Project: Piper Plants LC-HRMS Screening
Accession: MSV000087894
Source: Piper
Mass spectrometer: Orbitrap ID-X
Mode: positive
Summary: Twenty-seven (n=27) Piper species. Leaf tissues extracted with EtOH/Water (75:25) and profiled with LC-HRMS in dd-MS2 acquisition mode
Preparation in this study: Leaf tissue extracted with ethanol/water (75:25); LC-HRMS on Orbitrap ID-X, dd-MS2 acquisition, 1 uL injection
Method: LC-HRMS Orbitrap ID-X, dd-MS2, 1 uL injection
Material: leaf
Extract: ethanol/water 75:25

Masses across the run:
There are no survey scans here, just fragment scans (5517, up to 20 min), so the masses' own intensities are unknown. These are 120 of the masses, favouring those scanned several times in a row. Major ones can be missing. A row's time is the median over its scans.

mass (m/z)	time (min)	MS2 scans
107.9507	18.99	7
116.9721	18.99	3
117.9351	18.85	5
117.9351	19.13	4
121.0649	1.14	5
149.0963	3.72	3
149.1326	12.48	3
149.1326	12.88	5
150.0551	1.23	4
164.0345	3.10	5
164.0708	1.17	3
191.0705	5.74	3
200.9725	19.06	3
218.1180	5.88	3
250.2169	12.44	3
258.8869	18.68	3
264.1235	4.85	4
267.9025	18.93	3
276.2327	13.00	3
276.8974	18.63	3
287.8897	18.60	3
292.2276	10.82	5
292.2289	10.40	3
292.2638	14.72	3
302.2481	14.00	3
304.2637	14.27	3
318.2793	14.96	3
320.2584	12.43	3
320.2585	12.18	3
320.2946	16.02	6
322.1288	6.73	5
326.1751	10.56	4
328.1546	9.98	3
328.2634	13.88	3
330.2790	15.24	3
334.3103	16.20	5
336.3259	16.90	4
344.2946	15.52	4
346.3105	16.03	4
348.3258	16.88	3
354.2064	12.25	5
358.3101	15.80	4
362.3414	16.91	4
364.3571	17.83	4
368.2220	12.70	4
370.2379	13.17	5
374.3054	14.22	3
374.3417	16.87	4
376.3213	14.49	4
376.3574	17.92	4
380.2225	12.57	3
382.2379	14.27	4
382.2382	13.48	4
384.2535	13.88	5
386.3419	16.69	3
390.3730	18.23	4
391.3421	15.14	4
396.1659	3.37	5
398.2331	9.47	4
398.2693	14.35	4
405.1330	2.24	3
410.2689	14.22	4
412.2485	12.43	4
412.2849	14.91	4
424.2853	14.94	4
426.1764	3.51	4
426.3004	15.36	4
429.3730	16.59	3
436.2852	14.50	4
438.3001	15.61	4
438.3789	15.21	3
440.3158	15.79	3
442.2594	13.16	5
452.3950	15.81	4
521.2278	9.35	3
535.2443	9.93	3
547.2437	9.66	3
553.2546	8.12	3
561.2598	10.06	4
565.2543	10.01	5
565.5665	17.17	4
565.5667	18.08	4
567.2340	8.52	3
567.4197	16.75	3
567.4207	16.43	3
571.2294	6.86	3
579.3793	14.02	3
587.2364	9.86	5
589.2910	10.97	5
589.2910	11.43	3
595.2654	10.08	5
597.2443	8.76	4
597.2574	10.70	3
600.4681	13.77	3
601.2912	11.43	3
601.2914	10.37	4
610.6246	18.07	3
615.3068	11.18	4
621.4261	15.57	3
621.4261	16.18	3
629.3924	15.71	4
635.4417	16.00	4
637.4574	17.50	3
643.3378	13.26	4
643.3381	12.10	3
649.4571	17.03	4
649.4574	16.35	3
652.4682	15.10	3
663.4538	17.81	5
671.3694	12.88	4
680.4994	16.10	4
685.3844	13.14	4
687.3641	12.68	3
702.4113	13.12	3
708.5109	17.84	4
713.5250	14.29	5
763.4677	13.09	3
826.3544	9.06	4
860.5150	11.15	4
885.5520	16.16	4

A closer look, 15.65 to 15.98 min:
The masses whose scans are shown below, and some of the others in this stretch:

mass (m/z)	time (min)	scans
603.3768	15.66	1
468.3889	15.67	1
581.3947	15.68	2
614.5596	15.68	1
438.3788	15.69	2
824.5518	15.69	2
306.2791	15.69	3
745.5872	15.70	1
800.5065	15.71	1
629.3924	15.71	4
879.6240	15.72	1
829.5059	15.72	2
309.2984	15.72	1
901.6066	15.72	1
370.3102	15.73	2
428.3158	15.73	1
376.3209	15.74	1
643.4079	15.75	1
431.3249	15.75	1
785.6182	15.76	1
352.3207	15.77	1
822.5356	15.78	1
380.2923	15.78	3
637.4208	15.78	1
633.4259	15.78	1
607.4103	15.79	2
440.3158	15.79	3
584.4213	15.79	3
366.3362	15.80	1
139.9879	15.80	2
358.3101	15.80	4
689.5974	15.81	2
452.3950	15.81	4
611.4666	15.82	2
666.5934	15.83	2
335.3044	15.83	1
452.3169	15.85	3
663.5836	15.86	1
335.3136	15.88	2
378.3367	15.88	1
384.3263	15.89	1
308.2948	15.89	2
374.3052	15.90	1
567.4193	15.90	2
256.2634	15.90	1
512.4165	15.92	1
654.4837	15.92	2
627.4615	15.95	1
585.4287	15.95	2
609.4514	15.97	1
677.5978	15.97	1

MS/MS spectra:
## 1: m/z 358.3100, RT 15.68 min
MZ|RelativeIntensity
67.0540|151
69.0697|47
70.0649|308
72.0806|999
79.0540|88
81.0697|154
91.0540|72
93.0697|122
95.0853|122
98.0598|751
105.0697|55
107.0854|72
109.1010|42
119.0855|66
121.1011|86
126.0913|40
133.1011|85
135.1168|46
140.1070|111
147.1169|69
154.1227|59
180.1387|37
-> Likely the lipid FA 20:4 amide of pyrrolidine (C24H39NO, [M+H]+).
Fragment ions: 67.0540 C5H7+; 69.0697 C5H9+; 70.0649 C4H8N+; 72.0806 C4H10N+; 79.0540 C6H7+; 81.0697 C6H9+; 91.0540 C7H7+; 93.0697 C7H9+; 95.0853 C7H11+; 98.0598 C5H8NO+; 105.0697 C8H9+; 107.0854 C8H11+; 109.1010 C8H13+; 119.0855 C9H11+; 121.1011 C9H13+; 133.1011 C10H13+; 135.1168 C10H15+; 140.1070 C8H14NO+; 147.1169 C11H15+; 154.1227 C9H16NO+

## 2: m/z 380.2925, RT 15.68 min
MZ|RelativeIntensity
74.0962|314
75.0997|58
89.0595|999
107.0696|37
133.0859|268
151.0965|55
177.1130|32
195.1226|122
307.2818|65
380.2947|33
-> Elutes with scan 1, and the two masses fit one molecule, C24H39NO, as [M+H]+ there and [M+Na]+ here. That would make the ion C24H39NNaO+.

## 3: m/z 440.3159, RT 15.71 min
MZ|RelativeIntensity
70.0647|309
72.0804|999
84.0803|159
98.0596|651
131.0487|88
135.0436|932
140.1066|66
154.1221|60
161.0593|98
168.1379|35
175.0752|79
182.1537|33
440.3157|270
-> The ion is C28H42NO3+. Class: Benzodioxoles.
Fragment ions: 70.0647 C4H8N+; 72.0804 C4H10N+; 84.0803 C5H10N+; 98.0596 C5H8NO+; 131.0487 C9H7O+; 135.0436 C8H7O2+; 140.1066 C8H14NO+; 154.1221 C9H16NO+; 161.0593 C10H9O2+; 175.0752 C11H11O2+; 440.3157 C28H42NO3+ precursor

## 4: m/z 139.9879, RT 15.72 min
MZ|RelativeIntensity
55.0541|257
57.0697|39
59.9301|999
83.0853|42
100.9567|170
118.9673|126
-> Reads as inorganic or metal-containing ion. A better scan would help confirm this.

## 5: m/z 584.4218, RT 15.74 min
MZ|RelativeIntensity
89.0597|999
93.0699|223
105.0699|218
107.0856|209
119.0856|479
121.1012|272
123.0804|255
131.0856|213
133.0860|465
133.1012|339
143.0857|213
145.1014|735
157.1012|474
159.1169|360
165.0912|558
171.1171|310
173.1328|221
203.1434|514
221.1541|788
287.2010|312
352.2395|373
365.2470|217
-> Fragments with one fitting formula: 173.1328 C13H17+, 171.1171 C13H15+, 165.0912 C10H13O2+, 159.1169 C12H15+, 157.1012 C12H13+, 145.1014 C11H13+, 143.0857 C11H11+, 133.1012 C10H13+, 133.0860 C6H13O3+, 131.0856 C10H11+, 123.0804 C8H11O+, 121.1012 C9H13+, 119.0856 C9H11+, 107.0856 C8H11+, 105.0699 C8H9+, 93.0699 C7H9+, 89.0597 C4H9O2+. Often a marker: 133.0860 (polyethylene glycol unit), 89.0597 (polyethylene glycol unit); isomers are possible. No formula scored well. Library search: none.

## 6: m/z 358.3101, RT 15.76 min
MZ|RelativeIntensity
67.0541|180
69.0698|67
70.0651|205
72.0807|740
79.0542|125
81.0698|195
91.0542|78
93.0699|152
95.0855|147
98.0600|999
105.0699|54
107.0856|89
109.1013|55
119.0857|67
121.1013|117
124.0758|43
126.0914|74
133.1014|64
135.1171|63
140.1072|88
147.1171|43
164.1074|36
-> The ion is C24H40NO+.
Fragment ions: 67.0541 C5H7+; 69.0698 C5H9+; 70.0651 C4H8N+; 72.0807 C4H10N+; 79.0542 C6H7+; 81.0698 C6H9+; 91.0542 C7H7+; 93.0699 C7H9+; 95.0855 C7H11+; 98.0600 C5H8NO+; 105.0699 C8H9+; 107.0856 C8H11+; 109.1013 C8H13+; 119.0857 C9H11+; 121.1013 C9H13+; 124.0758 C7H10NO+; 126.0914 C7H12NO+; 133.1014 C10H13+; 135.1171 C10H15+; 140.1072 C8H14NO+; 147.1171 C11H15+

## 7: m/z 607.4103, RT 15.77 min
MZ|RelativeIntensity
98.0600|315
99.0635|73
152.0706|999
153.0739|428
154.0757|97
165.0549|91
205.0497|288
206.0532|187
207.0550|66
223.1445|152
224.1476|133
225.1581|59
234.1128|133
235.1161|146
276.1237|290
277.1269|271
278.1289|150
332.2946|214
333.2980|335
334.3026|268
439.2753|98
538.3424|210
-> Fragments with one fitting formula: 152.0706 C8H10NO2+, 98.0600 C5H8NO+. No formula scored well. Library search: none.

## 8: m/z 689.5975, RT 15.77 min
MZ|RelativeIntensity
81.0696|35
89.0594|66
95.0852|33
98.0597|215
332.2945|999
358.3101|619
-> Fragments with one fitting formula: 98.0597 C5H8NO+, 89.0594 C4H9O2+. Formula candidates: C46H77N2O2+, score 0.29. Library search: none.

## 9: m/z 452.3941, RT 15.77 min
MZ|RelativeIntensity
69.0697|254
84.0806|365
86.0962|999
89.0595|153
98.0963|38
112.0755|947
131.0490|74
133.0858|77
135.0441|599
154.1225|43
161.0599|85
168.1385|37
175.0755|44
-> Fragments with one fitting formula: 133.0858 C6H13O3+, 112.0755 C6H10NO+, 89.0595 C4H9O2+, 86.0962 C5H12N+, 84.0806 C5H10N+, 69.0697 C5H9+. Often a marker: 89.0595 (polyethylene glycol unit), 86.0962 (leucine or isoleucine immonium), 84.0806 (lysine or pipecolate immonium); isomers are possible. No formula scored well. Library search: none.

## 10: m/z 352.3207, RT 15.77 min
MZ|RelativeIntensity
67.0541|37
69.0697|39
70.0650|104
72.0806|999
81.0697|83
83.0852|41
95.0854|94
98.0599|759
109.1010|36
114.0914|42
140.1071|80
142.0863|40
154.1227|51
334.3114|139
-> The ion is C22H42NO2+.
Fragment ions: 70.0650 C4H8N+; 72.0806 C4H10N+; 81.0697 C6H9+; 83.0852 C6H11+; 95.0854 C7H11+; 98.0599 C5H8NO+; 114.0914 C6H12NO+; 140.1071 C8H14NO+; 142.0863 C7H12NO2+; 154.1227 C9H16NO+ (C13H26O lost); 334.3114 C22H40NO+ (H2O lost)

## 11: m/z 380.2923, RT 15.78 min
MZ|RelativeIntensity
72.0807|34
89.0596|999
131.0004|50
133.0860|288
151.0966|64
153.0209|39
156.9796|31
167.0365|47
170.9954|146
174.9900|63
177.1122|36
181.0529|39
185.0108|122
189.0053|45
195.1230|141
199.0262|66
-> Elutes with scan 1, and the two masses fit one molecule, C24H39NO, as [M+H]+ there and [M+Na]+ here. So this ion is probably C24H39NNaO+.

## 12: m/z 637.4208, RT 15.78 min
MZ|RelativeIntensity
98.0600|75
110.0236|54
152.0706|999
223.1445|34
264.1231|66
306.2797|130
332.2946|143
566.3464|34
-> Fragments with one fitting formula: 152.0706 C8H10NO2+, 110.0236 C5H4NO2+, 98.0600 C5H8NO+. Formula candidates: C38H57N2O6+, score 0.27. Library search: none.

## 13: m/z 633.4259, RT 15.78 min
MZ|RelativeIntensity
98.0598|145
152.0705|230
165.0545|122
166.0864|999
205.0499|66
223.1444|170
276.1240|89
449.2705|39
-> Fragments with one fitting formula: 166.0864 C9H12NO2+, 152.0705 C8H10NO2+, 98.0598 C5H8NO+. Formula candidates: C39H57N2O5+, score 0.11. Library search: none.

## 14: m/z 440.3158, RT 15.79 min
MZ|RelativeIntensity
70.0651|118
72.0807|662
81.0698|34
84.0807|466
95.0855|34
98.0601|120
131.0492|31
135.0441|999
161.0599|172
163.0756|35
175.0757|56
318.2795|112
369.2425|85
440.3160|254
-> The ion is C28H42NO3+. Class: Benzodioxoles.
Fragment ions: 70.0651 C4H8N+; 72.0807 C4H10N+; 84.0807 C5H10N+; 98.0601 C5H8NO+; 135.0441 C8H7O2+; 161.0599 C10H9O2+; 175.0757 C11H11O2+; 318.2795 C21H36NO+ (C7H6O2 lost); 369.2425 C24H33O3+ (C4H9N lost); 440.3160 C28H42NO3+ precursor

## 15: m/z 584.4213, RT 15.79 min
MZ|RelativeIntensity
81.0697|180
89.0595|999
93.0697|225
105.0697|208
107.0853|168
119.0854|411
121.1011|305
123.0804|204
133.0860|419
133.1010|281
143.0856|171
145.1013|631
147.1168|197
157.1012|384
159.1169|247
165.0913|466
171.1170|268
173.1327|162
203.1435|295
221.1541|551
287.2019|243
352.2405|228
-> Fragments with one fitting formula: 173.1327 C13H17+, 171.1170 C13H15+, 165.0913 C10H13O2+, 159.1169 C12H15+, 157.1012 C12H13+, 147.1168 C11H15+, 145.1013 C11H13+, 143.0856 C11H11+, 133.1010 C10H13+, 133.0860 C6H13O3+, 123.0804 C8H11O+, 121.1011 C9H13+, 119.0854 C9H11+, 107.0853 C8H11+, 105.0697 C8H9+, 93.0697 C7H9+, 89.0595 C4H9O2+, 81.0697 C6H9+. Often a marker: 133.0860 (polyethylene glycol unit), 89.0595 (polyethylene glycol unit); isomers are possible. No formula scored well. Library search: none.

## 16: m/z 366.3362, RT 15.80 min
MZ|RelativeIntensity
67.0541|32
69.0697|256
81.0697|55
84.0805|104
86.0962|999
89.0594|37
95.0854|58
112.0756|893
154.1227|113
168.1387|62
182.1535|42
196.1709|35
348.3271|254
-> The ion is C23H44NO2+.
Fragment ions: 69.0697 C5H9+; 81.0697 C6H9+; 84.0805 C5H10N+; 86.0962 C5H12N+; 95.0854 C7H11+; 112.0756 C6H10NO+; 154.1227 C9H16NO+; 168.1387 C10H18NO+ (C13H26O lost); 182.1535 C11H20NO+ (C12H24O lost); 348.3271 C23H42NO+ (H2O lost)

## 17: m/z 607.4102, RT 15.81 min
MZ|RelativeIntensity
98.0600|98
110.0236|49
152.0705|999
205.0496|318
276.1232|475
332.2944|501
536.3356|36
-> Best ion formula, uncertain: C40H56NaO3+. This ion alone may not settle the call. Some main peaks are unassigned, so the spectrum may be mixed.

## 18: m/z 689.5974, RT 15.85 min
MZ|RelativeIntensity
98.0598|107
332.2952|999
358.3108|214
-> Formula candidates: C46H77N2O2+, score 0.54. If right, neutral C46H76N2O2, [M+H]+. Assuming C46H77N2O2+: fragments: 358.3108 C24H40NO+, 332.2952 C22H38NO+, 98.0598 C5H8NO+. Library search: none.

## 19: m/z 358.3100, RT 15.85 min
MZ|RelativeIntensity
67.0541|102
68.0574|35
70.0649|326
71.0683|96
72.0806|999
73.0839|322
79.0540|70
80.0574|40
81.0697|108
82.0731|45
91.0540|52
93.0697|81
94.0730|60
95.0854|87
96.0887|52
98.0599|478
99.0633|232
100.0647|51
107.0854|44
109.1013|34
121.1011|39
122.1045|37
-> Likely the lipid FA 20:4 amide of pyrrolidine (C24H39NO, [M+H]+).
Fragment ions: 67.0541 C5H7+; 70.0649 C4H8N+; 72.0806 C4H10N+; 79.0540 C6H7+; 81.0697 C6H9+; 91.0540 C7H7+; 93.0697 C7H9+; 95.0854 C7H11+; 98.0599 C5H8NO+; 107.0854 C8H11+

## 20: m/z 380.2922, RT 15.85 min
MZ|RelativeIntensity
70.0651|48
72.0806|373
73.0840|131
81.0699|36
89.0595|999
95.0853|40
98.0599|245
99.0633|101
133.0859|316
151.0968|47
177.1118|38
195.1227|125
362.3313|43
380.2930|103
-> Comes out with scan 1, and the two masses fit one molecule, C24H39NO, as [M+H]+ there and [M+Na]+ here. The ion is then C24H39NNaO+.

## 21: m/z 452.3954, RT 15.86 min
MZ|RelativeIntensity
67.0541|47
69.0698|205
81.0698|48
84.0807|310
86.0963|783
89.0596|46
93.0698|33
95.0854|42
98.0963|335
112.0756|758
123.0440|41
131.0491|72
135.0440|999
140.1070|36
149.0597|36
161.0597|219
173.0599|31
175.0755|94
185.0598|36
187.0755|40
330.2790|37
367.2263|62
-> Fragments with one fitting formula: 112.0756 C6H10NO+, 98.0963 C6H12N+, 86.0963 C5H12N+, 84.0807 C5H10N+, 69.0698 C5H9+. Often a marker: 86.0963 (leucine or isoleucine immonium), 84.0807 (lysine or pipecolate immonium); isomers are possible. No formula scored well. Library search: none.

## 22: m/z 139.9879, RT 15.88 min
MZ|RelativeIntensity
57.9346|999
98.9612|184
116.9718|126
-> Reads as inorganic or metal-containing ion.

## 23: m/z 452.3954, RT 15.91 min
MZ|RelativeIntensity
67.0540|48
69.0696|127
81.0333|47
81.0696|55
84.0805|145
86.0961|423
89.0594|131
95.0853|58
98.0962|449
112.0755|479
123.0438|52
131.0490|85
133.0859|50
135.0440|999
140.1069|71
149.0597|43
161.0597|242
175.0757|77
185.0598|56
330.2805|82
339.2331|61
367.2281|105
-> Best ion formula, uncertain: C24H54NO6+. This spectrum alone may not be enough to confirm it.
Fragment ions: 67.0540 C5H7+; 69.0696 C5H9+; 81.0333 C5H5O+; 81.0696 C6H9+; 95.0853 C7H11+; 123.0438 C7H7O2+

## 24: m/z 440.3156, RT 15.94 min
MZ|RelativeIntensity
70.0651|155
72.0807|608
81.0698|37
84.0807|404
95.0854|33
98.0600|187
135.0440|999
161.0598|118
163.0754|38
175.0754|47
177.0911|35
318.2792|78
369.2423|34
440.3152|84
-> Ion C28H42NO3+, likely [M+H]+ of C28H41NO3; structure open. Class: Benzodioxoles.
Fragment ions: 70.0651 C4H8N+; 72.0807 C4H10N+; 84.0807 C5H10N+; 98.0600 C5H8NO+; 135.0440 C8H7O2+; 161.0598 C10H9O2+; 175.0754 C11H11O2+; 318.2792 C21H36NO+ (C7H6O2 lost); 440.3152 C28H42NO3+ precursor

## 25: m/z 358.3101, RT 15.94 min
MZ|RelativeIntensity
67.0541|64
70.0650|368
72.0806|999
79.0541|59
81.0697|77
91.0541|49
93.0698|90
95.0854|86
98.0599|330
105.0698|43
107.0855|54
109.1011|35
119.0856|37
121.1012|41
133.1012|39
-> The ion is C24H40NO+.
Fragment ions: 67.0541 C5H7+; 70.0650 C4H8N+; 72.0806 C4H10N+; 79.0541 C6H7+; 81.0697 C6H9+; 91.0541 C7H7+; 93.0698 C7H9+; 95.0854 C7H11+; 98.0599 C5H8NO+; 105.0698 C8H9+; 107.0855 C8H11+; 121.1012 C9H13+

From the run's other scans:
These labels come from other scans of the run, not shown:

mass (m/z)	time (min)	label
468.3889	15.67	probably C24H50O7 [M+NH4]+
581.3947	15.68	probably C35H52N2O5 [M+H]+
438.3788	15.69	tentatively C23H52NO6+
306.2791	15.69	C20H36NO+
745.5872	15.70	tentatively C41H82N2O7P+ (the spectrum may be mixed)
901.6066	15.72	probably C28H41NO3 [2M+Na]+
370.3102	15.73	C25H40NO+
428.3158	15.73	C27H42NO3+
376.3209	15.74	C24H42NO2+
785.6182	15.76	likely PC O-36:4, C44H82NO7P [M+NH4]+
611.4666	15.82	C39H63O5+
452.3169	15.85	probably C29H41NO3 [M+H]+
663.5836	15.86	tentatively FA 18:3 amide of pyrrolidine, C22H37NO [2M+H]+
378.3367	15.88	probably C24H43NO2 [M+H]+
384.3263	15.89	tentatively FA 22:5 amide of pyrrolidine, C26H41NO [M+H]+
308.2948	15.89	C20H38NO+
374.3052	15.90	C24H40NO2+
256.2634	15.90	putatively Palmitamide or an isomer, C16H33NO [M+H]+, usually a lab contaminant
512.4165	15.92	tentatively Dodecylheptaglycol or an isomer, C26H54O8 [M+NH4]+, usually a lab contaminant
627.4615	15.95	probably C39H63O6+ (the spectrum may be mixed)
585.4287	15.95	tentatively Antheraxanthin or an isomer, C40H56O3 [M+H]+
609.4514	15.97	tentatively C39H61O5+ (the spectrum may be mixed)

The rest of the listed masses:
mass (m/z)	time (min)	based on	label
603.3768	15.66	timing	probably [M+Na]+ of the molecule that gives 581.3947 (C35H52N2O5)
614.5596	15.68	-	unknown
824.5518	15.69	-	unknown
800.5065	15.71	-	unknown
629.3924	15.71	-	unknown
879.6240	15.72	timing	probably [2M+H]+ of the molecule that gives 440.3158 (C28H41NO3)
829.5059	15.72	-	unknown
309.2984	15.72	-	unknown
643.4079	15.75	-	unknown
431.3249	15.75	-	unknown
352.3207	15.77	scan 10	C22H42NO2+
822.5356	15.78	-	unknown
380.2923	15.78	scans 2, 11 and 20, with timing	probably [M+Na]+ of the molecule that gives 358.3101 (likely FA 20:4 amide of pyrrolidine)
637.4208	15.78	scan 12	unknown
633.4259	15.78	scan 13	unknown
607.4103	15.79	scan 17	tentatively C40H56NaO3+ (the spectrum may be mixed)
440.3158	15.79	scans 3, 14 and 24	probably C28H41NO3 [M+H]+
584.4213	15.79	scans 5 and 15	unknown
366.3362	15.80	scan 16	C23H44NO2+
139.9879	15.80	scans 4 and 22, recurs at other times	probably an inorganic or metal-containing ion (perhaps background, or a peak's tail)
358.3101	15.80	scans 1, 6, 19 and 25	likely FA 20:4 amide of pyrrolidine, C24H39NO [M+H]+
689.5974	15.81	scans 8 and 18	unknown
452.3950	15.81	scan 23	tentatively C24H54NO6+
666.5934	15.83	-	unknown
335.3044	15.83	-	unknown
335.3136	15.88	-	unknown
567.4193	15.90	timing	probably [M+H-H2O]+ of the molecule that gives 585.4287 (tentatively Antheraxanthin or an isomer)
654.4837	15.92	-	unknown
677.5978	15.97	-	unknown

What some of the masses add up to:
- At 15.68 min, 2 masses probably come from one molecule, C35H52N2O5: 581.3947 [M+H]+ and 603.3768 [M+Na]+.
- At 15.79 min, 2 masses probably come from one molecule, C28H41NO3: 440.3158 [M+H]+ and 879.6240 [2M+H]+.
- At 15.80 min, 2 masses probably come from one molecule, likely FA 20:4 amide of pyrrolidine (C24H39NO): 358.3101 [M+H]+ and 380.2923 [M+Na]+.
- At 15.95 min, 2 masses probably come from one molecule, tentatively Antheraxanthin or an isomer (C40H56O3): 585.4287 [M+H]+ and 567.4193 [M+H-H2O]+.